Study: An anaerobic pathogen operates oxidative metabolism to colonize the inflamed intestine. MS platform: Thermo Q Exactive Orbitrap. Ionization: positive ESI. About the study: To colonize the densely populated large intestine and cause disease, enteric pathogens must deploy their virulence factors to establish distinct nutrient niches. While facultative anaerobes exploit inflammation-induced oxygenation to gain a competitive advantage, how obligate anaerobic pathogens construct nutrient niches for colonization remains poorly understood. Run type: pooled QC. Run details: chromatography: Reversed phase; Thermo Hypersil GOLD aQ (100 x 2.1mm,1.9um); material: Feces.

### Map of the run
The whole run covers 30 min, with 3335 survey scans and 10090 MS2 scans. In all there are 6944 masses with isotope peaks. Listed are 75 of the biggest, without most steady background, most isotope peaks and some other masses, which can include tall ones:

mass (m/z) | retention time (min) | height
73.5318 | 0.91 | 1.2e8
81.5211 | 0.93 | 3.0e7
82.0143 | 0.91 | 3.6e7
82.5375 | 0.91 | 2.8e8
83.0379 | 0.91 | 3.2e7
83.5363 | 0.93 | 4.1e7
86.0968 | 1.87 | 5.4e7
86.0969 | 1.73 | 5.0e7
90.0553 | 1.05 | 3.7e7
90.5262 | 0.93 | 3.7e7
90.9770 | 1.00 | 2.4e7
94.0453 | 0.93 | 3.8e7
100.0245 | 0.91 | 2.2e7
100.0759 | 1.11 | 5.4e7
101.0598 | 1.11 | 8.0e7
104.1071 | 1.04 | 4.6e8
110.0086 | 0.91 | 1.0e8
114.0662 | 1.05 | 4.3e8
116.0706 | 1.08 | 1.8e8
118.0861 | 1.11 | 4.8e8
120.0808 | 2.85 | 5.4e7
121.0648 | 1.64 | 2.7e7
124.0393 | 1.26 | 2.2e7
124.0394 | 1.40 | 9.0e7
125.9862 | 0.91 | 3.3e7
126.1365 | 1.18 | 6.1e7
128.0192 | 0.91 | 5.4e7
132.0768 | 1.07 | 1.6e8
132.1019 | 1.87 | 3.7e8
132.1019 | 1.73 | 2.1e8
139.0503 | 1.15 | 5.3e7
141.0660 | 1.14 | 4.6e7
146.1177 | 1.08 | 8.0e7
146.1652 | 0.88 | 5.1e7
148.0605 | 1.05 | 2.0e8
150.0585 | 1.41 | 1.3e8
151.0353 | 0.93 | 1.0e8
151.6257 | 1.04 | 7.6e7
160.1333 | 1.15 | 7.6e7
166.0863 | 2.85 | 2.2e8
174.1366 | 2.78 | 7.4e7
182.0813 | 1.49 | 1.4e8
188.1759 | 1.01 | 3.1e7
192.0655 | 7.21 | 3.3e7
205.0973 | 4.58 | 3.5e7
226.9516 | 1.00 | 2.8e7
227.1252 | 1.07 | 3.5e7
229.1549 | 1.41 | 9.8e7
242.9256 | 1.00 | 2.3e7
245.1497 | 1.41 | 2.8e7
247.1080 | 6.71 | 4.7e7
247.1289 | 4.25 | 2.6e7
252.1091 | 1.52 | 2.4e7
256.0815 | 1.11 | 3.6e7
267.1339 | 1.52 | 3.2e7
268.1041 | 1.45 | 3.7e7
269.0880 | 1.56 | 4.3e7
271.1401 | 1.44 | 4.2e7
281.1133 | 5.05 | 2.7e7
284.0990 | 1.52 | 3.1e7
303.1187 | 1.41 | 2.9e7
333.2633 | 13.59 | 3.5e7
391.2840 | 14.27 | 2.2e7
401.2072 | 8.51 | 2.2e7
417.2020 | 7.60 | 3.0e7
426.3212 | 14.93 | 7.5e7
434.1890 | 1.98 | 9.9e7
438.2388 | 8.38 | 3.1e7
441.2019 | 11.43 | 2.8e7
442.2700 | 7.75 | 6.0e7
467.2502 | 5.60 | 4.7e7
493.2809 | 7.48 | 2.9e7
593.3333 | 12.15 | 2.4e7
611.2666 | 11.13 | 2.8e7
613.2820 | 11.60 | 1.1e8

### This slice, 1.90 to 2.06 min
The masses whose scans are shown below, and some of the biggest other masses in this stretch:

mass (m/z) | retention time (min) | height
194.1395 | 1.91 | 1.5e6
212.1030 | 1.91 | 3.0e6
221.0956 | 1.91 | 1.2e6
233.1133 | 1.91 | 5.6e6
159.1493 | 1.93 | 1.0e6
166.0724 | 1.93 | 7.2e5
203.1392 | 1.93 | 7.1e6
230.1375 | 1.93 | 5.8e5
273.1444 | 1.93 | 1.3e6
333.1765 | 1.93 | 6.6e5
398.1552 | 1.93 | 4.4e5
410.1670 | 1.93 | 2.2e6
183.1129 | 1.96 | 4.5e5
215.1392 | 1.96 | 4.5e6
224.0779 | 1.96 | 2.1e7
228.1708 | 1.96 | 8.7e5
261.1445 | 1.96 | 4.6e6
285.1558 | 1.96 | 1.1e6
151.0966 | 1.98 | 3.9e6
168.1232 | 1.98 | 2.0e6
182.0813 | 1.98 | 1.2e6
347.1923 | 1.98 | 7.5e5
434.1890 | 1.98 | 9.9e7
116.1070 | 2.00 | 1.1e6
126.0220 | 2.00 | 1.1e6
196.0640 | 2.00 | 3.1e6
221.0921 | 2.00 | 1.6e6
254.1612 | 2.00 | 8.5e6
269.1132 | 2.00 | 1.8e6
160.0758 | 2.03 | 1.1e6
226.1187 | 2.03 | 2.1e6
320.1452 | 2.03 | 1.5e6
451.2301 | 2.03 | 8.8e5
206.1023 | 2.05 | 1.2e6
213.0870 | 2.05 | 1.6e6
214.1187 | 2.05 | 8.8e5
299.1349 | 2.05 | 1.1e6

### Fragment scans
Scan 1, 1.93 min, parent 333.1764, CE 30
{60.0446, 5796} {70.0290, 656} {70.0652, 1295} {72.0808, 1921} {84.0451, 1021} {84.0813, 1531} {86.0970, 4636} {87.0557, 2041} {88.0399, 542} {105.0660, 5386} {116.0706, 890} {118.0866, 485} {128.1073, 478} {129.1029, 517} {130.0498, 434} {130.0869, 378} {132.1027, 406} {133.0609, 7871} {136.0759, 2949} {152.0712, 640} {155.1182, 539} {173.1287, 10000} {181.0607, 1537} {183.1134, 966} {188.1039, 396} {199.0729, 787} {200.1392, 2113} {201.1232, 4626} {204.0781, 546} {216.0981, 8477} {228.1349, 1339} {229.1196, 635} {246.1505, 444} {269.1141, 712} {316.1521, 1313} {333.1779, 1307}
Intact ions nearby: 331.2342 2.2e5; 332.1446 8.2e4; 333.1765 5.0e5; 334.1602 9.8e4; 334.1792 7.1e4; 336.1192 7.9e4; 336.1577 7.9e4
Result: C13H25N4O6+; most likely C13H24N4O6 as [M+H]+. No structure assigned. Confidence 0.95.
Peak assignments:
60.0446 C2H6NO+
70.0290 C3H4NO+
70.0652 C4H8N+
72.0808 C4H10N+
84.0451 C4H6NO+
84.0813 C5H10N+
86.0970 C5H12N+
87.0557 C3H7N2O+
88.0399 C3H6NO2+
105.0660 C3H9N2O2+
116.0706 C5H10NO2+
118.0866 C5H12NO2+
128.1073 C7H14NO+
129.1029 C6H13N2O+
130.0498 C5H8NO3+
132.1027 C6H14NO2+
133.0609 C4H9N2O3+
136.0759 C8H10NO+
152.0712 C8H10NO2+
155.1182 C8H15N2O+
173.1287 C8H17N2O2+
181.0607 C8H9N2O3+
183.1134 C9H15N2O2+
200.1392 C9H18N3O2+
201.1232 C9H17N2O3+
216.0981 C8H14N3O4+
228.1349 C10H18N3O3+
269.1141 C12H17N2O5+
333.1779 precursor

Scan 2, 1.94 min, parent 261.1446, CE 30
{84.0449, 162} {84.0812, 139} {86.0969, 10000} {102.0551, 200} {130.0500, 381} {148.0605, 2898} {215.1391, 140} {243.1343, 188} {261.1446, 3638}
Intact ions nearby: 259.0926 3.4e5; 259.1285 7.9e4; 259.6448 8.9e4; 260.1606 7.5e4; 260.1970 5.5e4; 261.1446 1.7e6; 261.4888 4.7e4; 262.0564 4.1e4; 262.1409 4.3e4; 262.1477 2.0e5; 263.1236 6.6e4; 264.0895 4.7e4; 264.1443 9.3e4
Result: [M+H]+ of C11H20N2O5; probably Leu-Glu, CC(C)CC(N)C(=O)NC(CCC(=O)O)C(=O)O or a near isomer. Confidence 0.88. Likely class: Carboxylic acids and derivatives.
Peak assignments:
86.0969 C5H12N+
148.0605 C5H10NO4+
261.1446 precursor

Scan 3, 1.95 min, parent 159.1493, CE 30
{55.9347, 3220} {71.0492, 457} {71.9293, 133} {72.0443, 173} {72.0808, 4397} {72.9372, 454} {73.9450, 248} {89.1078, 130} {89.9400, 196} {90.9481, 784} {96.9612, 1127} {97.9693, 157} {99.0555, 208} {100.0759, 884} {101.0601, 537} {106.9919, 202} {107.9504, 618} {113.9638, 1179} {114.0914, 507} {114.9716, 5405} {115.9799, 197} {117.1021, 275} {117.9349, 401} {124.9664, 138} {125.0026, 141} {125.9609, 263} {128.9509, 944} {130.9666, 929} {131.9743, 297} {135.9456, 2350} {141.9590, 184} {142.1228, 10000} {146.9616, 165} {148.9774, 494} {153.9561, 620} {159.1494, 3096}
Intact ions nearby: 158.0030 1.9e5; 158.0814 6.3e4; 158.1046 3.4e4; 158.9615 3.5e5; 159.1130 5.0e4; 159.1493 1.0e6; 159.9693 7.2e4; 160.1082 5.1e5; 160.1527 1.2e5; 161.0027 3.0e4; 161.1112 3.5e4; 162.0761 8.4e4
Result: C8H19N2O+; most likely C8H18N2O as [M+H]+. No structure assigned. Confidence 0.96.
Peak assignments:
71.0492 C4H7O+ (loss of C4H12N2)
72.0808 C4H10N+ (loss of C4H9NO)
100.0759 C5H10NO+ (loss of C3H9N)
114.0914 C6H12NO+ (loss of C2H7N)
142.1228 C8H16NO+ (loss of NH3)
159.1494 precursor

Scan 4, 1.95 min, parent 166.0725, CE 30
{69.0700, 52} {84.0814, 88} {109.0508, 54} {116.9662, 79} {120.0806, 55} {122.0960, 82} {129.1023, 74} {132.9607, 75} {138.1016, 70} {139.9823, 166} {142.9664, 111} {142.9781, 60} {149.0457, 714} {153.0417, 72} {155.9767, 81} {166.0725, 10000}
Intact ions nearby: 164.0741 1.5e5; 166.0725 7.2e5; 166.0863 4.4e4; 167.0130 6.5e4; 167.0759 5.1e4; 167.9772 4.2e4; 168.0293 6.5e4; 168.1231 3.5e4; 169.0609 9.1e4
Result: Reads as siloxane background ion. Confidence 0.95.

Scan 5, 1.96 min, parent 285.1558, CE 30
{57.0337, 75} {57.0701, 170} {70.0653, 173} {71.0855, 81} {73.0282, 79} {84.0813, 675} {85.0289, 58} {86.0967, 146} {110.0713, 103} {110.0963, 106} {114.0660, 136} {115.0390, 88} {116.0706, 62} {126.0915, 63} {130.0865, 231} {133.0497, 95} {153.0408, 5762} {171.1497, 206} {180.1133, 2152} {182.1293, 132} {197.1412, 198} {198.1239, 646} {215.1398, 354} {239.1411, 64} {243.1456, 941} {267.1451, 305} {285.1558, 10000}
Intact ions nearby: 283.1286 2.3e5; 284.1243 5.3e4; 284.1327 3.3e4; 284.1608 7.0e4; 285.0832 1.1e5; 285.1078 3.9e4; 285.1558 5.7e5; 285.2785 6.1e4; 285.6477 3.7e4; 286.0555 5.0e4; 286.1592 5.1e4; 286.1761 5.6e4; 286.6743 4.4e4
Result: Ion formula probably C12H21N4O4+. Confidence 0.89.
Peak assignments:
84.0813 C5H10N+
130.0865 C6H12NO2+
153.0408 C5H5N4O2+
180.1133 C9H14N3O+
198.1239 C9H16N3O2+ (loss of C3H5NO2)
215.1398 C10H19N2O3+ (loss of C2H2N2O)
243.1456 C10H19N4O3+ (loss of C2H2O)
267.1451 C12H19N4O3+ (loss of H2O)
285.1558 precursor

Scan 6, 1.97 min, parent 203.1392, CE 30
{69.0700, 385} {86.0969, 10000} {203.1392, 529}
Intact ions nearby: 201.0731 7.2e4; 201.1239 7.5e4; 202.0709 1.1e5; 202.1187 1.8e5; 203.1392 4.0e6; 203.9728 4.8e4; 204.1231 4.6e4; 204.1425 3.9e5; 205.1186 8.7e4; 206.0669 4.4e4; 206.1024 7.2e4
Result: C9H19N2O3+; most likely C9H18N2O3 as [M+H]+. No structure assigned. Confidence 0.99. Likely class: Carboxylic acids and derivatives.
Structure candidates for C9H18N2O3 [M+H]+, most likely first:
24% Ala-Ile, CCC(C)C(NC(=O)C(C)N)C(=O)O
4% Ala-Leu, CC(C)CC(NC(=O)C(C)N)C(=O)O
72% something else
Peak assignments:
86.0969 C5H12N+
203.1392 precursor

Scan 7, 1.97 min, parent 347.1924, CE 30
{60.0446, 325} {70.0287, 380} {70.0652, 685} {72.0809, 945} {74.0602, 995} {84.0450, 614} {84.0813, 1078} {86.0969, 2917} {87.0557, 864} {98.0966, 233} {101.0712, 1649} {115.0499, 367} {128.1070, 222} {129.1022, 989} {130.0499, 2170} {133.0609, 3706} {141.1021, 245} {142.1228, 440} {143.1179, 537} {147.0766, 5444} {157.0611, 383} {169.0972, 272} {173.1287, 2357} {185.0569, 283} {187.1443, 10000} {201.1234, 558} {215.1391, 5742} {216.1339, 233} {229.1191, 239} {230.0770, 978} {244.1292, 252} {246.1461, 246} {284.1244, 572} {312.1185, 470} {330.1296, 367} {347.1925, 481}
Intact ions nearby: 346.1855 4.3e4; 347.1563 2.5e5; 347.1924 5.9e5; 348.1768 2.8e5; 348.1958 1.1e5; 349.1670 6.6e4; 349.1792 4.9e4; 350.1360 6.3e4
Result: C14H27N4O6+; most likely C14H26N4O6 as [M+H]+. No structure assigned. Confidence 0.98.
Structure candidates for C14H26N4O6 [M+H]+, most likely first:
12% Thr-Leu-Asn, CC(C)CC(NC(=O)C(N)C(C)O)C(=O)NC(CC(N)=O)C(=O)O
3% Thr-Ile-Asn, CCC(C)C(NC(=O)C(N)C(C)O)C(=O)NC(CC(N)=O)C(=O)O
85% something else
Peak assignments:
70.0652 C4H8N+
72.0809 C4H10N+
74.0602 C3H8NO+
84.0450 C4H6NO+
84.0813 C5H10N+
86.0969 C5H12N+
87.0557 C3H7N2O+
101.0712 C4H9N2O+
129.1022 C6H13N2O+
130.0499 C5H8NO3+
133.0609 C4H9N2O3+
142.1228 C8H16NO+
143.1179 C7H15N2O+
147.0766 C5H11N2O3+
173.1287 C8H17N2O2+
187.1443 C9H19N2O2+
201.1234 C9H17N2O3+
215.1391 C10H19N2O3+
230.0770 C8H12N3O5+
284.1244 C12H18N3O5+
347.1925 precursor

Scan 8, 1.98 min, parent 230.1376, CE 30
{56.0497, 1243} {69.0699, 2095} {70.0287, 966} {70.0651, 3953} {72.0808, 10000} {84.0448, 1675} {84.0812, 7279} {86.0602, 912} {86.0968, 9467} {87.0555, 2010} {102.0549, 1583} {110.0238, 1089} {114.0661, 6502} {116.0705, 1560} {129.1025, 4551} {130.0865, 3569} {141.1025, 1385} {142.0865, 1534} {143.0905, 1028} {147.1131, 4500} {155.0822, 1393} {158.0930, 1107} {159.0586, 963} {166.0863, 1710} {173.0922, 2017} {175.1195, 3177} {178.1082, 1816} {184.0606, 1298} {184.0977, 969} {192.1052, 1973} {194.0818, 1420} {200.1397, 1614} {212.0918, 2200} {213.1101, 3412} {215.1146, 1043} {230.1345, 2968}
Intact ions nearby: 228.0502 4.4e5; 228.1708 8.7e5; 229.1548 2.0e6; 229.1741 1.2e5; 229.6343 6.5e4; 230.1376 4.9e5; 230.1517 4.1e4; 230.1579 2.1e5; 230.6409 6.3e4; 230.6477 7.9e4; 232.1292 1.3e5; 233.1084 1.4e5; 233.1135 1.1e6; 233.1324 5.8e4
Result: Neutral losses: NH3 to 213.1101. Small ions: 173.0922 C7H13N2O3+, 158.0930 C6H12N3O2+, 155.0822 C7H11N2O2+, 142.0865 C7H12NO2+, 130.0865 C6H12NO2+, 116.0705 C5H10NO2+, 102.0549 C4H8NO2+, 86.0968 C5H12N+, 86.0602 C4H8NO+, 84.0812 C5H10N+, 84.0448 C4H6NO+, 72.0808 C4H10N+, 70.0651 C4H8N+, 70.0287 C3H4NO+, 69.0699 C5H9+, 56.0497 C3H6N+. Commonly read as 86.0968 (leucine or isoleucine immonium), 84.0812 (lysine or pipecolate immonium), 84.0448 (glutamate or glutamine fragment), though other structures fit. No confident formula. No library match.

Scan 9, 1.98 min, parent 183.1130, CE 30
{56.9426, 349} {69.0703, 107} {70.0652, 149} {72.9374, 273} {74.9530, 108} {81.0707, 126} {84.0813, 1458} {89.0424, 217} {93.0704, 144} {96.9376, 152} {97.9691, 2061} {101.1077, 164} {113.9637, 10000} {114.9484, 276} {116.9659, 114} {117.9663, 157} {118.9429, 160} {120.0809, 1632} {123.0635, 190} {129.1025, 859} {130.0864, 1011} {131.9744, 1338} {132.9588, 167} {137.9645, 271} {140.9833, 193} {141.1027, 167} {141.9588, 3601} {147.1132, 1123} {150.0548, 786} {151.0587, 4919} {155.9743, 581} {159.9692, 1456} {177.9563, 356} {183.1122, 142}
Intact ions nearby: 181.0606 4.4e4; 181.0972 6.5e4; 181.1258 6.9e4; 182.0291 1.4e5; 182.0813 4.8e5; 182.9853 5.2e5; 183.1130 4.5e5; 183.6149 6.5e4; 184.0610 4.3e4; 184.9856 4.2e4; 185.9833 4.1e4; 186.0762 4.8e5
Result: Small ions: 130.0864 C6H12NO2+, 129.1025 C6H13N2O+, 120.0809 C8H10N+, 84.0813 C5H10N+. Commonly read as 120.0809 (phenylalanine immonium), though other structures fit. No confident formula. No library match. The spectrum may be mixed.

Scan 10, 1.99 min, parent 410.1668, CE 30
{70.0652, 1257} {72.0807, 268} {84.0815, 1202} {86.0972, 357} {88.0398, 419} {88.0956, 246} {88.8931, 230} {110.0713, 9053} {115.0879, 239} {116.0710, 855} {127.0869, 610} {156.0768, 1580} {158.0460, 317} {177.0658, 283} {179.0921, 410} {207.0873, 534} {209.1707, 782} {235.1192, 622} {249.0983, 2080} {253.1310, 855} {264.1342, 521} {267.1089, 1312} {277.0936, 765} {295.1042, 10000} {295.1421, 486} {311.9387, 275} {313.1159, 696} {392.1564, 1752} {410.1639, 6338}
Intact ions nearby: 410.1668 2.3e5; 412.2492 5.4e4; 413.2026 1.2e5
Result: Neutral losses: H2O to 392.1564. Formula candidates: C17H24N5O7+, score 0.77. Top candidate: [M+H]+ of C17H23N5O7. If C17H24N5O7+: assigned product ions: 392.1564 C17H22N5O6+, 295.1042 C12H15N4O5+, 277.0936 C12H13N4O4+, 267.1089 C11H15N4O4+, 264.1342 C13H18N3O3+, 249.0983 C11H13N4O3+, 235.1192 C11H15N4O2+, 156.0768 C6H10N3O2+, 127.0869 C6H11N2O+, 116.0710 C5H10NO2+, 110.0713 C5H8N3+, 88.0398 C3H6NO2+, 84.0815 C5H10N+, 70.0652 C4H8N+. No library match. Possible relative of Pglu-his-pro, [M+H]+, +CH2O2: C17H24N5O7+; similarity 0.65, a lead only.

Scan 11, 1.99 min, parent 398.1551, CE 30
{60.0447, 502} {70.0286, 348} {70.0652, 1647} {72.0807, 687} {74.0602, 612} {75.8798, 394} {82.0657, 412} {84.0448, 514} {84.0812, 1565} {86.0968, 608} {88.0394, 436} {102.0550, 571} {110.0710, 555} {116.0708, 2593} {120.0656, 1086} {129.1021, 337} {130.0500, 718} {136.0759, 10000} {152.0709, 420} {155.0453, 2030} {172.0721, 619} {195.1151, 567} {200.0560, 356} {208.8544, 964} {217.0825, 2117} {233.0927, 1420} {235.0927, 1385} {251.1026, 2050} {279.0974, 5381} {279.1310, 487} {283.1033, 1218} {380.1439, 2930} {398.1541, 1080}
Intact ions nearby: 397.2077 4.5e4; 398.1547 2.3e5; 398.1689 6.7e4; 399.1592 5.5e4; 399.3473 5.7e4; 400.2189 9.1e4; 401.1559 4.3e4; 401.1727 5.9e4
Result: C17H24N3O8+; most likely C17H23N3O8 as [M+H]+. No structure assigned. Confidence 0.95.
Structure candidates for C17H23N3O8 [M+H]+, most likely first:
45% Tyr-Asp-Thr, CC(O)C(NC(=O)C(CC(=O)O)NC(=O)C(N)Cc1ccc(O)cc1)C(=O)O
55% something else
Peak assignments:
60.0447 C2H6NO+
70.0652 C4H8N+
72.0807 C4H10N+
74.0602 C3H8NO+
82.0657 C5H8N+
84.0448 C4H6NO+
84.0812 C5H10N+
86.0968 C5H12N+
88.0394 C3H6NO2+
102.0550 C4H8NO2+
110.0710 C5H8N3+
116.0708 C5H10NO2+
120.0656 C4H10NO3+
130.0500 C5H8NO3+
136.0759 C8H10NO+
152.0709 C8H10NO2+
155.0453 C6H7N2O3+
172.0721 C6H10N3O3+
217.0825 C8H13N2O5+
233.0927 C12H13N2O3+
235.0927 C8H15N2O6+
251.1026 C12H15N2O4+
279.0974 C13H15N2O5+
398.1541 precursor

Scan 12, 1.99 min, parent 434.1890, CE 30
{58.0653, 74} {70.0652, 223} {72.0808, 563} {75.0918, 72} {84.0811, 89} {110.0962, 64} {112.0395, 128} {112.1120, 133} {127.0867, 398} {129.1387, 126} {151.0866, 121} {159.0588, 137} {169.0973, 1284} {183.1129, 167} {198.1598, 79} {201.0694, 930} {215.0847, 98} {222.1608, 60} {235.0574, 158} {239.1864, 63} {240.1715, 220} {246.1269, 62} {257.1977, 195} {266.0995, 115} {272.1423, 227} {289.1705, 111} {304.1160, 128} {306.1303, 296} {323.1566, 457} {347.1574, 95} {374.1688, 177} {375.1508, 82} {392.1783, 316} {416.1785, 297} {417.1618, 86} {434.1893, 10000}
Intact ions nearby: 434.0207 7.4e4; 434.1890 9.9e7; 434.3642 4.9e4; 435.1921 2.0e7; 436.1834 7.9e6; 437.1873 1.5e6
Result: C17H32N5O4S2+; most likely C17H31N5O4S2 as [M+H]+. No structure assigned. Confidence 0.87. Likely class: Carboxylic acids and derivatives.
Peak assignments:
58.0653 C3H8N+
70.0652 C4H8N+
72.0808 C4H10N+
75.0918 C3H11N2+
84.0811 C5H10N+
110.0962 C7H12N+
112.0395 C5H6NO2+
112.1120 C7H14N+
127.0867 C6H11N2O+
129.1387 C7H17N2+
151.0866 C8H11N2O+
159.0588 C6H11N2OS+
169.0973 C8H13N2O2+
183.1129 C9H15N2O2+
198.1598 C10H20N3O+
215.0847 C9H15N2O2S+
222.1608 C12H20N3O+
239.1864 C12H23N4O+
240.1715 C12H22N3O2+
246.1269 C10H20N3O2S+
257.1977 C12H25N4O2+
266.0995 C9H20N3O2S2+
272.1423 C12H22N3O2S+
304.1160 C12H22N3O2S2+
306.1303 C12H24N3O2S2+
323.1566 C12H27N4O2S2+
347.1574 C14H27N4O2S2+ (loss of C3H5NO2)
374.1688 C15H28N5O2S2+ (loss of C2H4O2)
392.1783 C15H30N5O3S2+ (loss of C2H2O)
416.1785 C17H30N5O3S2+ (loss of H2O)
417.1618 C17H29N4O4S2+ (loss of NH3)
434.1893 precursor

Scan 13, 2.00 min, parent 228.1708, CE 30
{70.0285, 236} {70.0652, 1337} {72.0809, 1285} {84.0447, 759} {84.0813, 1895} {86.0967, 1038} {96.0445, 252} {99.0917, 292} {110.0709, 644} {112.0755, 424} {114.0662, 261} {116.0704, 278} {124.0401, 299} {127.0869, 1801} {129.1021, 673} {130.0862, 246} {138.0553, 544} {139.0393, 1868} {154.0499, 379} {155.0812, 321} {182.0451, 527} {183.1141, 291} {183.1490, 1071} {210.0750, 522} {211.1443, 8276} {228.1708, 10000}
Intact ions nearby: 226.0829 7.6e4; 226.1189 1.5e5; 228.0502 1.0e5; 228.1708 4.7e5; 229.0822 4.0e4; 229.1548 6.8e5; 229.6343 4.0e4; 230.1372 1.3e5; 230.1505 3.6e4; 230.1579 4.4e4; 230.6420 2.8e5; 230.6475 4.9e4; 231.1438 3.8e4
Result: C11H22N3O2+; most likely C11H21N3O2 as [M+H]+. No structure assigned. Confidence 0.86.
Structure candidates for C11H21N3O2 [M+H]+, most likely first:
18% 3-(4-aminobutyl)-6-propan-2-ylpiperazine-2,5-dione, CC(C)C1NC(=O)C(CCCCN)NC1=O (in silico)
82% something else
Peak assignments:
70.0652 C4H8N+
72.0809 C4H10N+
84.0447 C4H6NO+
84.0813 C5H10N+
86.0967 C5H12N+
110.0709 C5H8N3+
112.0755 C6H10NO+
127.0869 C6H11N2O+
129.1021 C6H13N2O+ (loss of C5H9NO)
183.1490 C10H19N2O+ (loss of CH3NO)
211.1443 C11H19N2O2+ (loss of NH3)
228.1708 precursor

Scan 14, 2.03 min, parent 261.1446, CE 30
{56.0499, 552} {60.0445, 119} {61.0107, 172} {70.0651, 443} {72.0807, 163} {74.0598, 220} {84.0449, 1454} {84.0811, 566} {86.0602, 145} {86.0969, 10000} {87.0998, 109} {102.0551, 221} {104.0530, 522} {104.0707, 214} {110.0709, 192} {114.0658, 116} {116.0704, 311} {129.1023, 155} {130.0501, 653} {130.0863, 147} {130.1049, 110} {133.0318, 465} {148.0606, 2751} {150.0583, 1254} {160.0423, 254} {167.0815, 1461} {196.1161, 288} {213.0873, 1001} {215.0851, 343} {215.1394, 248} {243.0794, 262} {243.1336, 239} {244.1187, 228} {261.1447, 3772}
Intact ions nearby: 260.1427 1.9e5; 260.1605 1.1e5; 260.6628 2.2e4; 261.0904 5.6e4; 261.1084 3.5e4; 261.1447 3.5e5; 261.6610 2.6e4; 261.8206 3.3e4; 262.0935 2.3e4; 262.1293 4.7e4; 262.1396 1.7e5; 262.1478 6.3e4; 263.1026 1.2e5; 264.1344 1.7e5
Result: [M+H]+ of C11H20N2O5. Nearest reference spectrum Leu-Glu, CC(C)CC(N)C(=O)NC(CCC(=O)O)C(=O)O; the fit is partial, so an isomer is as likely. (Carboxylic acids and derivatives).
Peak assignments:
60.0445 C2H6NO+
70.0651 C4H8N+
72.0807 C4H10N+
84.0449 C4H6NO+
84.0811 C5H10N+
86.0969 C5H12N+
102.0551 C4H8NO2+
116.0704 C5H10NO2+
129.1023 C6H13N2O+
130.0501 C5H8NO3+
130.0863 C6H12NO2+
148.0606 C5H10NO4+
215.1394 C10H19N2O3+ (loss of CH2O2)
243.1336 C11H19N2O4+ (loss of H2O)
261.1447 precursor

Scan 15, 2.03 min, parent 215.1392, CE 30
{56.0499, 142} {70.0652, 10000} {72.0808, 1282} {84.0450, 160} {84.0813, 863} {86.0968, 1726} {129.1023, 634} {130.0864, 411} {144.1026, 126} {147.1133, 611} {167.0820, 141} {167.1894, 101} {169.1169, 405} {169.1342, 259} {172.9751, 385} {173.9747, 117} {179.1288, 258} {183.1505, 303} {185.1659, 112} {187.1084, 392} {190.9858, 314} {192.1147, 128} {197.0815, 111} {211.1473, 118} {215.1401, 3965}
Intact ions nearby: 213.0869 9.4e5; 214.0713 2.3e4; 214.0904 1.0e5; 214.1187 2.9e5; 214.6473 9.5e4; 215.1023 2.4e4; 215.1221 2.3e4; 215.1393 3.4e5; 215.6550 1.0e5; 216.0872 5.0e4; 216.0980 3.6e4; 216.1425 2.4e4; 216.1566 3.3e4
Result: [M+H]+ of C10H18N2O3. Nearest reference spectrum H-Pro-Val-OH, O=C(NC(C(=O)O)C(C)C)C1CCCN1; the fit is partial, so an isomer is as likely. Belongs to Carboxylic acids and derivatives.
Peak assignments:
70.0652 C4H8N+
72.0808 C4H10N+
84.0450 C4H6NO+
84.0813 C5H10N+
86.0968 C5H12N+
129.1023 C6H13N2O+ (loss of C4H6O2)
130.0864 C6H12NO2+ (loss of C4H7NO)
147.1133 C6H15N2O2+ (loss of C4H4O)
169.1342 C9H17N2O+ (loss of CH2O2)
215.1401 precursor

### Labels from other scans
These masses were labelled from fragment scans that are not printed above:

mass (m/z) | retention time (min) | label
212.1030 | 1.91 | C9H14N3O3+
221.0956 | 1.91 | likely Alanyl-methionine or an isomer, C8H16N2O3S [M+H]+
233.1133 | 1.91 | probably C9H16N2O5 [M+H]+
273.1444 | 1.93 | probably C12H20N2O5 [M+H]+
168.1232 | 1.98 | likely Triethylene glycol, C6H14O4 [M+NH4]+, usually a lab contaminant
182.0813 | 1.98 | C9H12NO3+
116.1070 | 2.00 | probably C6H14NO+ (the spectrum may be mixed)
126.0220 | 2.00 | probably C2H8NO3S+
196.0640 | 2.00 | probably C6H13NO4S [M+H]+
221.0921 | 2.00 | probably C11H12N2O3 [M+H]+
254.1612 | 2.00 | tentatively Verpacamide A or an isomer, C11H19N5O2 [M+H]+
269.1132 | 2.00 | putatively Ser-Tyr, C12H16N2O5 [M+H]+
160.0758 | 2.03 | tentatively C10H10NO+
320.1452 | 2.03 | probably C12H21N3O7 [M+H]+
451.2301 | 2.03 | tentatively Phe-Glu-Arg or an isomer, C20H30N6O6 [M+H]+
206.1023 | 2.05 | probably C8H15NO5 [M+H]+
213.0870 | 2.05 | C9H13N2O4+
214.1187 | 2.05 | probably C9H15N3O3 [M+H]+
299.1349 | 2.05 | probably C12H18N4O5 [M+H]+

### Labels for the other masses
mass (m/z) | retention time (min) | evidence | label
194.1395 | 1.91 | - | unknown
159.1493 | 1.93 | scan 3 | probably C8H18N2O [M+H]+
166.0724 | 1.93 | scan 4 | probably a siloxane background ion
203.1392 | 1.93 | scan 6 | probably C9H18N2O3 [M+H]+
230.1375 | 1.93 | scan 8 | unknown
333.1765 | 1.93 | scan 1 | probably C13H24N4O6 [M+H]+
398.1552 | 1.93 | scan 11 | probably C17H23N3O8 [M+H]+
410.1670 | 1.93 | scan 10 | unknown
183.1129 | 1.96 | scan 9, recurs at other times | unknown (perhaps background, or a peak's tail)
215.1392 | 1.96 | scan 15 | tentatively H-Pro-Val-OH or an isomer, C10H18N2O3 [M+H]+
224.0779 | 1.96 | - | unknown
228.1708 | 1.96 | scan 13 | probably C11H21N3O2 [M+H]+
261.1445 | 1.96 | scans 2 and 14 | likely Leu-Glu or an isomer, C11H20N2O5 [M+H]+
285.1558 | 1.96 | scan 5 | tentatively C12H21N4O4+
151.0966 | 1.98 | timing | probably [M+H]+ of the molecule that gives 168.1232 (likely Triethylene glycol), usually a lab contaminant
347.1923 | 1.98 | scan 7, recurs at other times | probably C14H26N4O6 [M+H]+ (perhaps background, or a peak's tail)
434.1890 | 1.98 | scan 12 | probably C17H31N5O4S2 [M+H]+
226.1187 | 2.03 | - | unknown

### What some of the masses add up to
- At 1.98 min, 2 masses probably come from one molecule, likely Triethylene glycol (C6H14O4), usually a lab contaminant: 168.1232 [M+NH4]+ and 151.0966 [M+H]+.